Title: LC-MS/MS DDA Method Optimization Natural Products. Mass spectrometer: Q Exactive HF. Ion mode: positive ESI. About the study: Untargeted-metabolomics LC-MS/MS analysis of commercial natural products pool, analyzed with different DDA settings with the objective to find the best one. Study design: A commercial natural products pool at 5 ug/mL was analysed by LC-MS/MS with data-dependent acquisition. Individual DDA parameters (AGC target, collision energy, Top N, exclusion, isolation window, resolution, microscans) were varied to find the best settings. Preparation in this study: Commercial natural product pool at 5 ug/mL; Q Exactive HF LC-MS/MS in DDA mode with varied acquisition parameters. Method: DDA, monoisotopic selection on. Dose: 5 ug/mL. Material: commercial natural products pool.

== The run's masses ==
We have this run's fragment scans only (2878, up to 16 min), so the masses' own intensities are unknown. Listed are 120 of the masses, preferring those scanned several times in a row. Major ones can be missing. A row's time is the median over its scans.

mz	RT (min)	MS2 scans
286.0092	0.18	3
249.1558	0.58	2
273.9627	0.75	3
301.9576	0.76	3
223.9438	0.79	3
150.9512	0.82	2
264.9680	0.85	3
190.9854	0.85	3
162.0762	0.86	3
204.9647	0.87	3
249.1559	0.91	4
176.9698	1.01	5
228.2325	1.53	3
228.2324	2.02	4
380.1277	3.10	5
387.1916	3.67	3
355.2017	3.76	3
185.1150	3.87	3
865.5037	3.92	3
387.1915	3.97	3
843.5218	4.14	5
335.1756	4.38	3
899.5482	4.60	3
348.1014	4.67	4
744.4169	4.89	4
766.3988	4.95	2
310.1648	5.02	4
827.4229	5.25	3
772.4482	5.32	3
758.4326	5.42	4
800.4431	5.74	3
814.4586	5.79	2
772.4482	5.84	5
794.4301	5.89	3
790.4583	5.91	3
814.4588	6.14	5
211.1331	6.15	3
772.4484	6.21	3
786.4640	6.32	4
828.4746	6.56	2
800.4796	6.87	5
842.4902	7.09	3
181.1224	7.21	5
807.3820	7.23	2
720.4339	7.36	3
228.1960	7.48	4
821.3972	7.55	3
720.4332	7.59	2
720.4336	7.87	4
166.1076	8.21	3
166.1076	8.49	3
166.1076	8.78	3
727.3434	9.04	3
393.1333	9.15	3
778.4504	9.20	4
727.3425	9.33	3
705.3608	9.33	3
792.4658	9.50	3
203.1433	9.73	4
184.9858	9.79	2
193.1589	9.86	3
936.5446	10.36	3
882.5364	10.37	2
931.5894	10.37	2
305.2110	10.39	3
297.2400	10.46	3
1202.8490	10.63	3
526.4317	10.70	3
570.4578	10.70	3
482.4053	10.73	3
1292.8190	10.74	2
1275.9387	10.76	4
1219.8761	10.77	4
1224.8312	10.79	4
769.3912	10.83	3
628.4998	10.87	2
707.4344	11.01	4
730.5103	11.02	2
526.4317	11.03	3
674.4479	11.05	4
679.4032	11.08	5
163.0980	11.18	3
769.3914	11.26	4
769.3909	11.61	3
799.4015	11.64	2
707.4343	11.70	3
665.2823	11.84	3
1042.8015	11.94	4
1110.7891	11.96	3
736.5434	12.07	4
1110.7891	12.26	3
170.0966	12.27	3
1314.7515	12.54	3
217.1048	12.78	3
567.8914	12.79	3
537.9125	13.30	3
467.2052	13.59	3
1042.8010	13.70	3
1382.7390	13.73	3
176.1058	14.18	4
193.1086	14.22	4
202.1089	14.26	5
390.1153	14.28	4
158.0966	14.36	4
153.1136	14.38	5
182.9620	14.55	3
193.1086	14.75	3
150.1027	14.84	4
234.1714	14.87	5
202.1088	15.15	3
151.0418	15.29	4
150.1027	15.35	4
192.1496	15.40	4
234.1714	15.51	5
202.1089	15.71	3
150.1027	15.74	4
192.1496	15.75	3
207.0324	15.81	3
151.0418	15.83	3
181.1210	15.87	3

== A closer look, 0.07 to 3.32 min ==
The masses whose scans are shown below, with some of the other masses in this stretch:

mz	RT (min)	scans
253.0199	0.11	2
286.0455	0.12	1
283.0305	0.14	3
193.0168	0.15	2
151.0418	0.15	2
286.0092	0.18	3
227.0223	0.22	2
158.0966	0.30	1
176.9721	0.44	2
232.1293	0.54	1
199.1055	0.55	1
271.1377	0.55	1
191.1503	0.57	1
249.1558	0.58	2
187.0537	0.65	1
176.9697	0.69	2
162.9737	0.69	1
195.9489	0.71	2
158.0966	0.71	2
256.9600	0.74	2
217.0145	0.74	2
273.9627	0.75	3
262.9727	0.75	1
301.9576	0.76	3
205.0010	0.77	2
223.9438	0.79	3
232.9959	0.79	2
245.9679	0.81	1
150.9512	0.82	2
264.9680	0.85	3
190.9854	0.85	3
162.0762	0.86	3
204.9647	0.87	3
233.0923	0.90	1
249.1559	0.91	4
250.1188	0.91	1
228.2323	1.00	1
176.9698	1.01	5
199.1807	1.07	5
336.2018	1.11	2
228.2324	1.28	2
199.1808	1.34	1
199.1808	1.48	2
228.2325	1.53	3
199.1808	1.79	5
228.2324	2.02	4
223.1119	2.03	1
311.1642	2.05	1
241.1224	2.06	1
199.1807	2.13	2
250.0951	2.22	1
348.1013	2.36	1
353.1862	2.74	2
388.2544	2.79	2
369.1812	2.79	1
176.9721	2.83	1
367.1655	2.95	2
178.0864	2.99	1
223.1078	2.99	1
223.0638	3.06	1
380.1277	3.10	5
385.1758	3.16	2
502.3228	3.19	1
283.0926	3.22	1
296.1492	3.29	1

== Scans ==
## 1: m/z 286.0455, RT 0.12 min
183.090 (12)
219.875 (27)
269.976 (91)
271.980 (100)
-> Reads as inorganic or metal-containing ion. This scan alone may not settle the call.

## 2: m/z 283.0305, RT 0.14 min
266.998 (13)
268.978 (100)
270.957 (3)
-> Reads as inorganic or metal-containing ion.

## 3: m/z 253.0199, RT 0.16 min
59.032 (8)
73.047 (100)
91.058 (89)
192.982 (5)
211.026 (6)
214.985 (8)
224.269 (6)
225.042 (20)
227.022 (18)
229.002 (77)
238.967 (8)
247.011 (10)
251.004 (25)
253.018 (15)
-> Reads as iron adduct ion (FeC7H17O4S+).

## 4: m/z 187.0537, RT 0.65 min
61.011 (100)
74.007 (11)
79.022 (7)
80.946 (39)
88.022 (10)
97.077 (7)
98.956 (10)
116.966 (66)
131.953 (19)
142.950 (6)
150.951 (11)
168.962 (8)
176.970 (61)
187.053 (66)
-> Low-mass fragments fit 97.077 C5H9N2+.

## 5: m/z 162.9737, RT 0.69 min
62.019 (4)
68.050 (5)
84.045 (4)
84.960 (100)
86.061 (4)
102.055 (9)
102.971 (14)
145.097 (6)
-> Reads as inorganic or metal-containing ion.

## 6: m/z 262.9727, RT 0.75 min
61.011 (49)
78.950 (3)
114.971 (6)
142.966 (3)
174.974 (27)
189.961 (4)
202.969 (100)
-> Reads as inorganic or metal-containing ion.

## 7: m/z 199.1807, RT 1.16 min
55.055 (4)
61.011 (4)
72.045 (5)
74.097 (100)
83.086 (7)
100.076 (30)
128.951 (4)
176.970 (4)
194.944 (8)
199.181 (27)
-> Ion C11H23N2O+, likely [M+H]+ of C11H22N2O; structure open. Likely class: Organic carbonic acids and derivatives.
Candidates for C11H22N2O [M+H]+, with the chance of each: 3-cyclohexyl-1,1-diethylurea, CCN(CC)C(=O)NC1CCCCC1: 0.20; something else: 0.80
Peaks: 72.045 C3H6NO+; 74.097 C4H12N+; 83.086 C6H11+; 100.076 C5H10NO+; 199.181 precursor

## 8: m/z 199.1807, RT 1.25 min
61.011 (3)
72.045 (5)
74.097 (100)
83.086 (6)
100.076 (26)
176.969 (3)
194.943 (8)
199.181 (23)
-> Ion C11H23N2O+, likely [M+H]+ of C11H22N2O; structure open. Likely class: Organic carbonic acids and derivatives.
Candidates for C11H22N2O [M+H]+, with the chance of each: 3-cyclohexyl-1,1-diethylurea, CCN(CC)C(=O)NC1CCCCC1: 0.20; something else: 0.80
Peaks: 72.045 C3H6NO+; 74.097 C4H12N+; 83.086 C6H11+; 100.076 C5H10NO+; 199.181 precursor

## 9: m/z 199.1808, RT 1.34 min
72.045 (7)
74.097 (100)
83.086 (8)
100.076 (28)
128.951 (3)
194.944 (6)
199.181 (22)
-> Ion C11H23N2O+, likely [M+H]+ of C11H22N2O; structure open. Likely class: Organic carbonic acids and derivatives.
Candidates for C11H22N2O [M+H]+, with the chance of each: 3-cyclohexyl-1,1-diethylurea, CCN(CC)C(=O)NC1CCCCC1: 0.20; something else: 0.80
Peaks: 72.045 C3H6NO+; 74.097 C4H12N+; 83.086 C6H11+; 100.076 C5H10NO+; 199.181 precursor

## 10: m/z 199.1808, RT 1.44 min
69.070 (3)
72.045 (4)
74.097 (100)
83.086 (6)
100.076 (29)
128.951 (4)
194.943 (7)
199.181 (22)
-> Ion C11H23N2O+, likely [M+H]+ of C11H22N2O; structure open. Likely class: Organic carbonic acids and derivatives.
Candidates for C11H22N2O [M+H]+, with the chance of each: 3-cyclohexyl-1,1-diethylurea, CCN(CC)C(=O)NC1CCCCC1: 0.20; something else: 0.80
Peaks: 72.045 C3H6NO+; 74.097 C4H12N+; 83.086 C6H11+; 100.076 C5H10NO+; 199.181 precursor

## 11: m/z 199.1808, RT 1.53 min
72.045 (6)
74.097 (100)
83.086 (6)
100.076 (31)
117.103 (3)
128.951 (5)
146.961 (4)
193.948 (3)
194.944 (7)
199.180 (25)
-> Ion C11H23N2O+, likely [M+H]+ of C11H22N2O; structure open. Likely class: Organic carbonic acids and derivatives.
Candidates for C11H22N2O [M+H]+, with the chance of each: 3-cyclohexyl-1,1-diethylurea, CCN(CC)C(=O)NC1CCCCC1: 0.20; something else: 0.80
Peaks: 72.045 C3H6NO+; 74.097 C4H12N+; 83.086 C6H11+; 100.076 C5H10NO+; 199.180 precursor

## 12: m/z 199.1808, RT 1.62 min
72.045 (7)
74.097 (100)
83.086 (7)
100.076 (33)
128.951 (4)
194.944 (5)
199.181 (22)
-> Ion C11H23N2O+, likely [M+H]+ of C11H22N2O; structure open. Likely class: Organic carbonic acids and derivatives.
Candidates for C11H22N2O [M+H]+, with the chance of each: 3-cyclohexyl-1,1-diethylurea, CCN(CC)C(=O)NC1CCCCC1: 0.20; something else: 0.80
Peaks: 72.045 C3H6NO+; 74.097 C4H12N+; 83.086 C6H11+; 100.076 C5H10NO+; 199.181 precursor

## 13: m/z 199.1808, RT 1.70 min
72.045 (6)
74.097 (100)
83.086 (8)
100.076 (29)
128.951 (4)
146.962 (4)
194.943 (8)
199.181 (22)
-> Ion C11H23N2O+, likely [M+H]+ of C11H22N2O; structure open. Likely class: Organic carbonic acids and derivatives.
Candidates for C11H22N2O [M+H]+, with the chance of each: 3-cyclohexyl-1,1-diethylurea, CCN(CC)C(=O)NC1CCCCC1: 0.20; something else: 0.80
Peaks: 72.045 C3H6NO+; 74.097 C4H12N+; 83.086 C6H11+; 100.076 C5H10NO+; 199.181 precursor

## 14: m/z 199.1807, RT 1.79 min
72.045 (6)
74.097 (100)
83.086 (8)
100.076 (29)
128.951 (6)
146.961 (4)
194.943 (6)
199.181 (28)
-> Ion C11H23N2O+, likely [M+H]+ of C11H22N2O; structure open. Likely class: Organic carbonic acids and derivatives.
Candidates for C11H22N2O [M+H]+, with the chance of each: 3-cyclohexyl-1,1-diethylurea, CCN(CC)C(=O)NC1CCCCC1: 0.20; something else: 0.80
Peaks: 72.045 C3H6NO+; 74.097 C4H12N+; 83.086 C6H11+; 100.076 C5H10NO+; 199.181 precursor

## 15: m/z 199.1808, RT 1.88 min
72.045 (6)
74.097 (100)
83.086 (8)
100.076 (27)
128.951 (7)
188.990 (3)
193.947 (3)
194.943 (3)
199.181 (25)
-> Ion C11H23N2O+, likely [M+H]+ of C11H22N2O; structure open. Likely class: Organic carbonic acids and derivatives.
Candidates for C11H22N2O [M+H]+, with the chance of each: 3-cyclohexyl-1,1-diethylurea, CCN(CC)C(=O)NC1CCCCC1: 0.15; something else: 0.85
Peaks: 72.045 C3H6NO+; 74.097 C4H12N+; 83.086 C6H11+; 100.076 C5H10NO+; 199.181 precursor

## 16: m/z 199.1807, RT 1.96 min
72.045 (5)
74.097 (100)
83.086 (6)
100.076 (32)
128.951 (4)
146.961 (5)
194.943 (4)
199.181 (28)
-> Ion C11H23N2O+, likely [M+H]+ of C11H22N2O; structure open. Likely class: Organic carbonic acids and derivatives.
Candidates for C11H22N2O [M+H]+, with the chance of each: 3-cyclohexyl-1,1-diethylurea, CCN(CC)C(=O)NC1CCCCC1: 0.20; something else: 0.80
Peaks: 72.045 C3H6NO+; 74.097 C4H12N+; 83.086 C6H11+; 100.076 C5H10NO+; 199.181 precursor

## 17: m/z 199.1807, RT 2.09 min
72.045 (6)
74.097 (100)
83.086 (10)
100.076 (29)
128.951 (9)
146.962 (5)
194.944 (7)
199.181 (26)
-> Ion C11H23N2O+, likely [M+H]+ of C11H22N2O; structure open. Likely class: Organic carbonic acids and derivatives.
Candidates for C11H22N2O [M+H]+, with the chance of each: 3-cyclohexyl-1,1-diethylurea, CCN(CC)C(=O)NC1CCCCC1: 0.45; something else: 0.55
Peaks: 72.045 C3H6NO+; 74.097 C4H12N+; 83.086 C6H11+; 100.076 C5H10NO+; 199.181 precursor

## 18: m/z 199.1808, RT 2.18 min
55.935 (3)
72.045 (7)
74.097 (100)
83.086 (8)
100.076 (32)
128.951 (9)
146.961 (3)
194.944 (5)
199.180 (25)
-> Ion C11H23N2O+, likely [M+H]+ of C11H22N2O; structure open. Likely class: Organic carbonic acids and derivatives.
Candidates for C11H22N2O [M+H]+, with the chance of each: 3-cyclohexyl-1,1-diethylurea, CCN(CC)C(=O)NC1CCCCC1: 0.20; something else: 0.80
Peaks: 72.045 C3H6NO+; 74.097 C4H12N+; 83.086 C6H11+; 100.076 C5H10NO+; 199.180 precursor

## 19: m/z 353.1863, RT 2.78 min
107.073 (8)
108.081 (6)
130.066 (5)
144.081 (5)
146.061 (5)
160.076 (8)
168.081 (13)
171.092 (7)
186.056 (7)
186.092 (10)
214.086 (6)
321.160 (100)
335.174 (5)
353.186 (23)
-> Ion C21H25N2O3+, likely [M+H]+ of C21H24N2O3; structure open.
Candidates for C21H24N2O3 [M+H]+, with the chance of each: 16-hydroxytabersonine, CCC12C=CCN3CCC4(C(=C(C(=O)OC)C1)Nc1cc(O)ccc14)C32: 0.07; CCC12CC(C(=O)OC)C3=Nc4ccccc4C34CCN(CC3OC31)C42: 0.06; something else: 0.87
Peaks: 108.081 C7H10N+; 130.066 C9H8N+; 144.081 C10H10N+; 146.061 C9H8NO+; 160.076 C10H10NO+; 168.081 C12H10N+; 171.092 C11H11N2+; 186.056 C11H8NO2+; 186.092 C12H12NO+; 214.086 C13H12NO2+; 321.160 C20H21N2O2+; 353.186 precursor

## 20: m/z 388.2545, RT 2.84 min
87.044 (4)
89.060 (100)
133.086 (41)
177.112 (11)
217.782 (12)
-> [M+NH4]+ of C16H34O9: Octaethylene glycol, OCCOCCOCCOCCOCCOCCOCCOCCO. Likely class: Organooxygen compounds.
Candidates for C16H34O9 [M+NH4]+, with the chance of each: Octaethylene glycol, OCCOCCOCCOCCOCCOCCOCCOCCO: 0.91; something else: 0.09
Peaks: 87.044 C4H7O2+; 89.060 C4H9O2+; 133.086 C6H13O3+; 177.112 C8H17O4+

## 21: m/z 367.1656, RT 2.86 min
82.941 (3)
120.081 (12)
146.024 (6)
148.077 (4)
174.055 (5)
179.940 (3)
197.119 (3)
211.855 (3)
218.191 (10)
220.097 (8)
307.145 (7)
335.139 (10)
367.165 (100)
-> Composition C21H23N2O4+; not identified further.
Peaks: 120.081 C8H10N+; 148.077 C9H10NO+; 174.055 C10H8NO2+; 220.097 C12H14NO3+; 307.145 C19H19N2O2+; 335.139 C20H19N2O3+; 367.165 precursor

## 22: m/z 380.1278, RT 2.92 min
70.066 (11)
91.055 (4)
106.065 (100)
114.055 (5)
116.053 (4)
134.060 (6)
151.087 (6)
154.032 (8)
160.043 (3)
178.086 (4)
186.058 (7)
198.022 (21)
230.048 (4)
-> Ion C17H22N3O5S+, likely [M+H]+ of C17H21N3O5S; structure open. Likely class: Carboxylic acids and derivatives.
Candidates for C17H21N3O5S [M+H]+, with the chance of each: COC(=O)C(NC(=O)C(N)c1ccccc1)C1NC(C(=O)O)=C(C)CS1 (in silico): 0.07; COC1(NC(=O)C(N)c2ccccc2)C(=O)N2C(C(=O)O)C(C)(C)SC21: 0.06; something else: 0.87
Peaks: 70.066 C4H8N+; 106.065 C7H8N+; 114.055 C5H8NO2+; 116.053 C5H10NS+; 134.060 C8H8NO+; 151.087 C8H11N2O+; 154.032 C7H8NOS+; 186.058 C8H12NO2S+; 198.022 C8H8NO3S+

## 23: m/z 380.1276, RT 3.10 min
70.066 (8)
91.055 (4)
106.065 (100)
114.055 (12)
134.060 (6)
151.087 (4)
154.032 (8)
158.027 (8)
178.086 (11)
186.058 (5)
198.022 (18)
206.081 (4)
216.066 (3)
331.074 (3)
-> Ion C17H22N3O5S+, likely [M+H]+ of C17H21N3O5S; structure open. Likely class: Carboxylic acids and derivatives.
Candidates for C17H21N3O5S [M+H]+, with the chance of each: COC(=O)C(NC(=O)C(N)c1ccccc1)C1NC(C(=O)O)=C(C)CS1 (in silico): 0.07; COC1(NC(=O)C(N)c2ccccc2)C(=O)N2C(C(=O)O)C(C)(C)SC21: 0.06; something else: 0.87
Peaks: 70.066 C4H8N+; 91.055 C7H7+; 106.065 C7H8N+; 114.055 C5H8NO2+; 134.060 C8H8NO+; 151.087 C8H11N2O+; 154.032 C7H8NOS+; 158.027 C6H8NO2S+; 178.086 C10H12NO2+; 186.058 C8H12NO2S+; 198.022 C8H8NO3S+

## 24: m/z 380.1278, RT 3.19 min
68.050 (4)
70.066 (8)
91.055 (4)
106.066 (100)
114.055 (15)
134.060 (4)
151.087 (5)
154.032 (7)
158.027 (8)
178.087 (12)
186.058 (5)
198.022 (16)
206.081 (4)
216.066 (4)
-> Ion C17H22N3O5S+, likely [M+H]+ of C17H21N3O5S; structure open. Likely class: Carboxylic acids and derivatives.
Candidates for C17H21N3O5S [M+H]+, with the chance of each: COC(=O)C(NC(=O)C(N)c1ccccc1)C1NC(C(=O)O)=C(C)CS1 (in silico): 0.07; COC1(NC(=O)C(N)c2ccccc2)C(=O)N2C(C(=O)O)C(C)(C)SC21: 0.06; something else: 0.87
Peaks: 68.050 C4H6N+; 70.066 C4H8N+; 106.066 C7H8N+; 114.055 C5H8NO2+; 151.087 C8H11N2O+; 154.032 C7H8NOS+; 158.027 C6H8NO2S+; 178.087 C10H12NO2+; 186.058 C8H12NO2S+; 198.022 C8H8NO3S+; 206.081 C11H12NO3+; 216.066 C12H10NO3+

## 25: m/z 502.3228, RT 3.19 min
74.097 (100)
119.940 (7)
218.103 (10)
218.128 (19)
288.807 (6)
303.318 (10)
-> Tentative composition C22H48NO11+. This ion alone may not settle the call.
Peaks: 74.097 C4H12N+; 218.103 C9H16NO5+

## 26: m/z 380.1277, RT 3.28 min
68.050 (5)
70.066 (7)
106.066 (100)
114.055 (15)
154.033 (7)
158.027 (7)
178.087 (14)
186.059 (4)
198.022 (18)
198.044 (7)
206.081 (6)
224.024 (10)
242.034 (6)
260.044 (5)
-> Ion C17H22N3O5S+, likely [M+H]+ of C17H21N3O5S; structure open. Likely class: Carboxylic acids and derivatives.
Candidates for C17H21N3O5S [M+H]+, with the chance of each: COC(=O)C(NC(=O)C(N)c1ccccc1)C1NC(C(=O)O)=C(C)CS1 (in silico): 0.07; COC1(NC(=O)C(N)c2ccccc2)C(=O)N2C(C(=O)O)C(C)(C)SC21: 0.06; something else: 0.87
Peaks: 68.050 C4H6N+; 70.066 C4H8N+; 106.066 C7H8N+; 114.055 C5H8NO2+; 154.033 C7H8NOS+; 158.027 C6H8NO2S+; 178.087 C10H12NO2+; 186.059 C8H12NO2S+; 198.022 C8H8NO3S+; 198.044 C5H12NO5S+; 206.081 C11H12NO3+

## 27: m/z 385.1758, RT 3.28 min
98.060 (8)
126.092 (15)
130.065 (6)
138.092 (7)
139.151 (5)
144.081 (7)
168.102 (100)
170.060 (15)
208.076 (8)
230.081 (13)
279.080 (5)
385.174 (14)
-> Ion C21H25N2O5+, likely [M+H]+ of C21H24N2O5; structure open.
Peaks: 98.060 C5H8NO+; 126.092 C7H12NO+; 130.065 C9H8N+; 138.092 C8H12NO+; 144.081 C10H10N+; 168.102 C9H14NO2+; 170.060 C11H8NO+; 208.076 C14H10NO+; 230.081 C13H12NO3+; 385.174 precursor

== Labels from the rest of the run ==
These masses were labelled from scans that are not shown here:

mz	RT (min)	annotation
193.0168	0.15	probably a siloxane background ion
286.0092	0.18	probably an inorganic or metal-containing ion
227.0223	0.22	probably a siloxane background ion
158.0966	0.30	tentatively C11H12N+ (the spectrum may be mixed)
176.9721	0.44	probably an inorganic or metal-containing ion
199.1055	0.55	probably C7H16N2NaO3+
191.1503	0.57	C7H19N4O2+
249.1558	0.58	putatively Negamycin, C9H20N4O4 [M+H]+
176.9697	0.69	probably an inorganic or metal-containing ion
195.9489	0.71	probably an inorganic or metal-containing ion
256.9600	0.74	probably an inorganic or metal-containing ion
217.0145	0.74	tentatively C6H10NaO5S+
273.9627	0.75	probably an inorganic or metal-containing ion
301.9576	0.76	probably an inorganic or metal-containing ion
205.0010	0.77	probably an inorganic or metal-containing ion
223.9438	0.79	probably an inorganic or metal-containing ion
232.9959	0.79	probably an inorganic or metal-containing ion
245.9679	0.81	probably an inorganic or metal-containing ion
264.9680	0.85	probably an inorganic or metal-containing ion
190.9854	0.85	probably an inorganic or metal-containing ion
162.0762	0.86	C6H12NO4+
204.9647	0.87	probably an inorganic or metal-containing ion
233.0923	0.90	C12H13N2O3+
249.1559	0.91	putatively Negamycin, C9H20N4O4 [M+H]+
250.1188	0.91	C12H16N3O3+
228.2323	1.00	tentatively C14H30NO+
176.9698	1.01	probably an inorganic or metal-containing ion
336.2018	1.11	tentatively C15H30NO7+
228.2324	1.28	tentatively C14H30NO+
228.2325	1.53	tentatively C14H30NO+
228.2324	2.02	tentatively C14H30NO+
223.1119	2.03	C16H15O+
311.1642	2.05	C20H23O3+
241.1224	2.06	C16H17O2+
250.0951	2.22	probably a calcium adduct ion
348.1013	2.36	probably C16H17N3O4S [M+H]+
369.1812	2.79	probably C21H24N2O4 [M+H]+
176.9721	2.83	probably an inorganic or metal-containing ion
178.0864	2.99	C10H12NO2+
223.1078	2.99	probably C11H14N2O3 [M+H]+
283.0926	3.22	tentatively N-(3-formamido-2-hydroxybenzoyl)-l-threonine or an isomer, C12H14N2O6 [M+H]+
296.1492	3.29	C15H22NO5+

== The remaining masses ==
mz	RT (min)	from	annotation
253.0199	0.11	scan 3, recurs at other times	probably an iron adduct ion (perhaps background, or a peak's tail)
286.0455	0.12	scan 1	probably an inorganic or metal-containing ion
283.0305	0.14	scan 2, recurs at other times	probably an inorganic or metal-containing ion (perhaps background, or a peak's tail)
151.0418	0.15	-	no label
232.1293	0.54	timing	probably [M+H-NH3]+ of the molecule that gives 249.1558 (putatively Negamycin)
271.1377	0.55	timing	probably [M+Na]+ of the molecule that gives 249.1558 (putatively Negamycin)
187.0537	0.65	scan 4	no label
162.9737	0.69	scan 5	probably an inorganic or metal-containing ion
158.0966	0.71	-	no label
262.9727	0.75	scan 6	probably an inorganic or metal-containing ion
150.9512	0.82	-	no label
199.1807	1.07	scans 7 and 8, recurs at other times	probably C11H22N2O [M+H]+ (perhaps background, or a peak's tail)
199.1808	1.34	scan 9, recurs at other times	probably C11H22N2O [M+H]+ (perhaps background, or a peak's tail)
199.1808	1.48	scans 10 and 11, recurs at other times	probably C11H22N2O [M+H]+ (perhaps background, or a peak's tail)
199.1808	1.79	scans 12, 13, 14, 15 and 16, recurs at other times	probably C11H22N2O [M+H]+ (perhaps background, or a peak's tail)
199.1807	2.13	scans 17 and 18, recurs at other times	probably C11H22N2O [M+H]+ (perhaps background, or a peak's tail)
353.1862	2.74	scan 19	probably C21H24N2O3 [M+H]+
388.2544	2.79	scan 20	Octaethylene glycol, C16H34O9 [M+NH4]+, usually a lab contaminant
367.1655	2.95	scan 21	C21H23N2O4+
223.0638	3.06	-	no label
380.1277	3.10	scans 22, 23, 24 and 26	probably C17H21N3O5S [M+H]+
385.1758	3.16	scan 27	probably C21H24N2O5 [M+H]+
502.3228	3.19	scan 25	tentatively C22H48NO11+

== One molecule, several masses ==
- At 0.58 min, 3 masses probably come from one molecule, putatively Negamycin (C9H20N4O4): 249.1558 [M+H]+, 271.1377 [M+Na]+ and 232.1293 [M+H-NH3]+.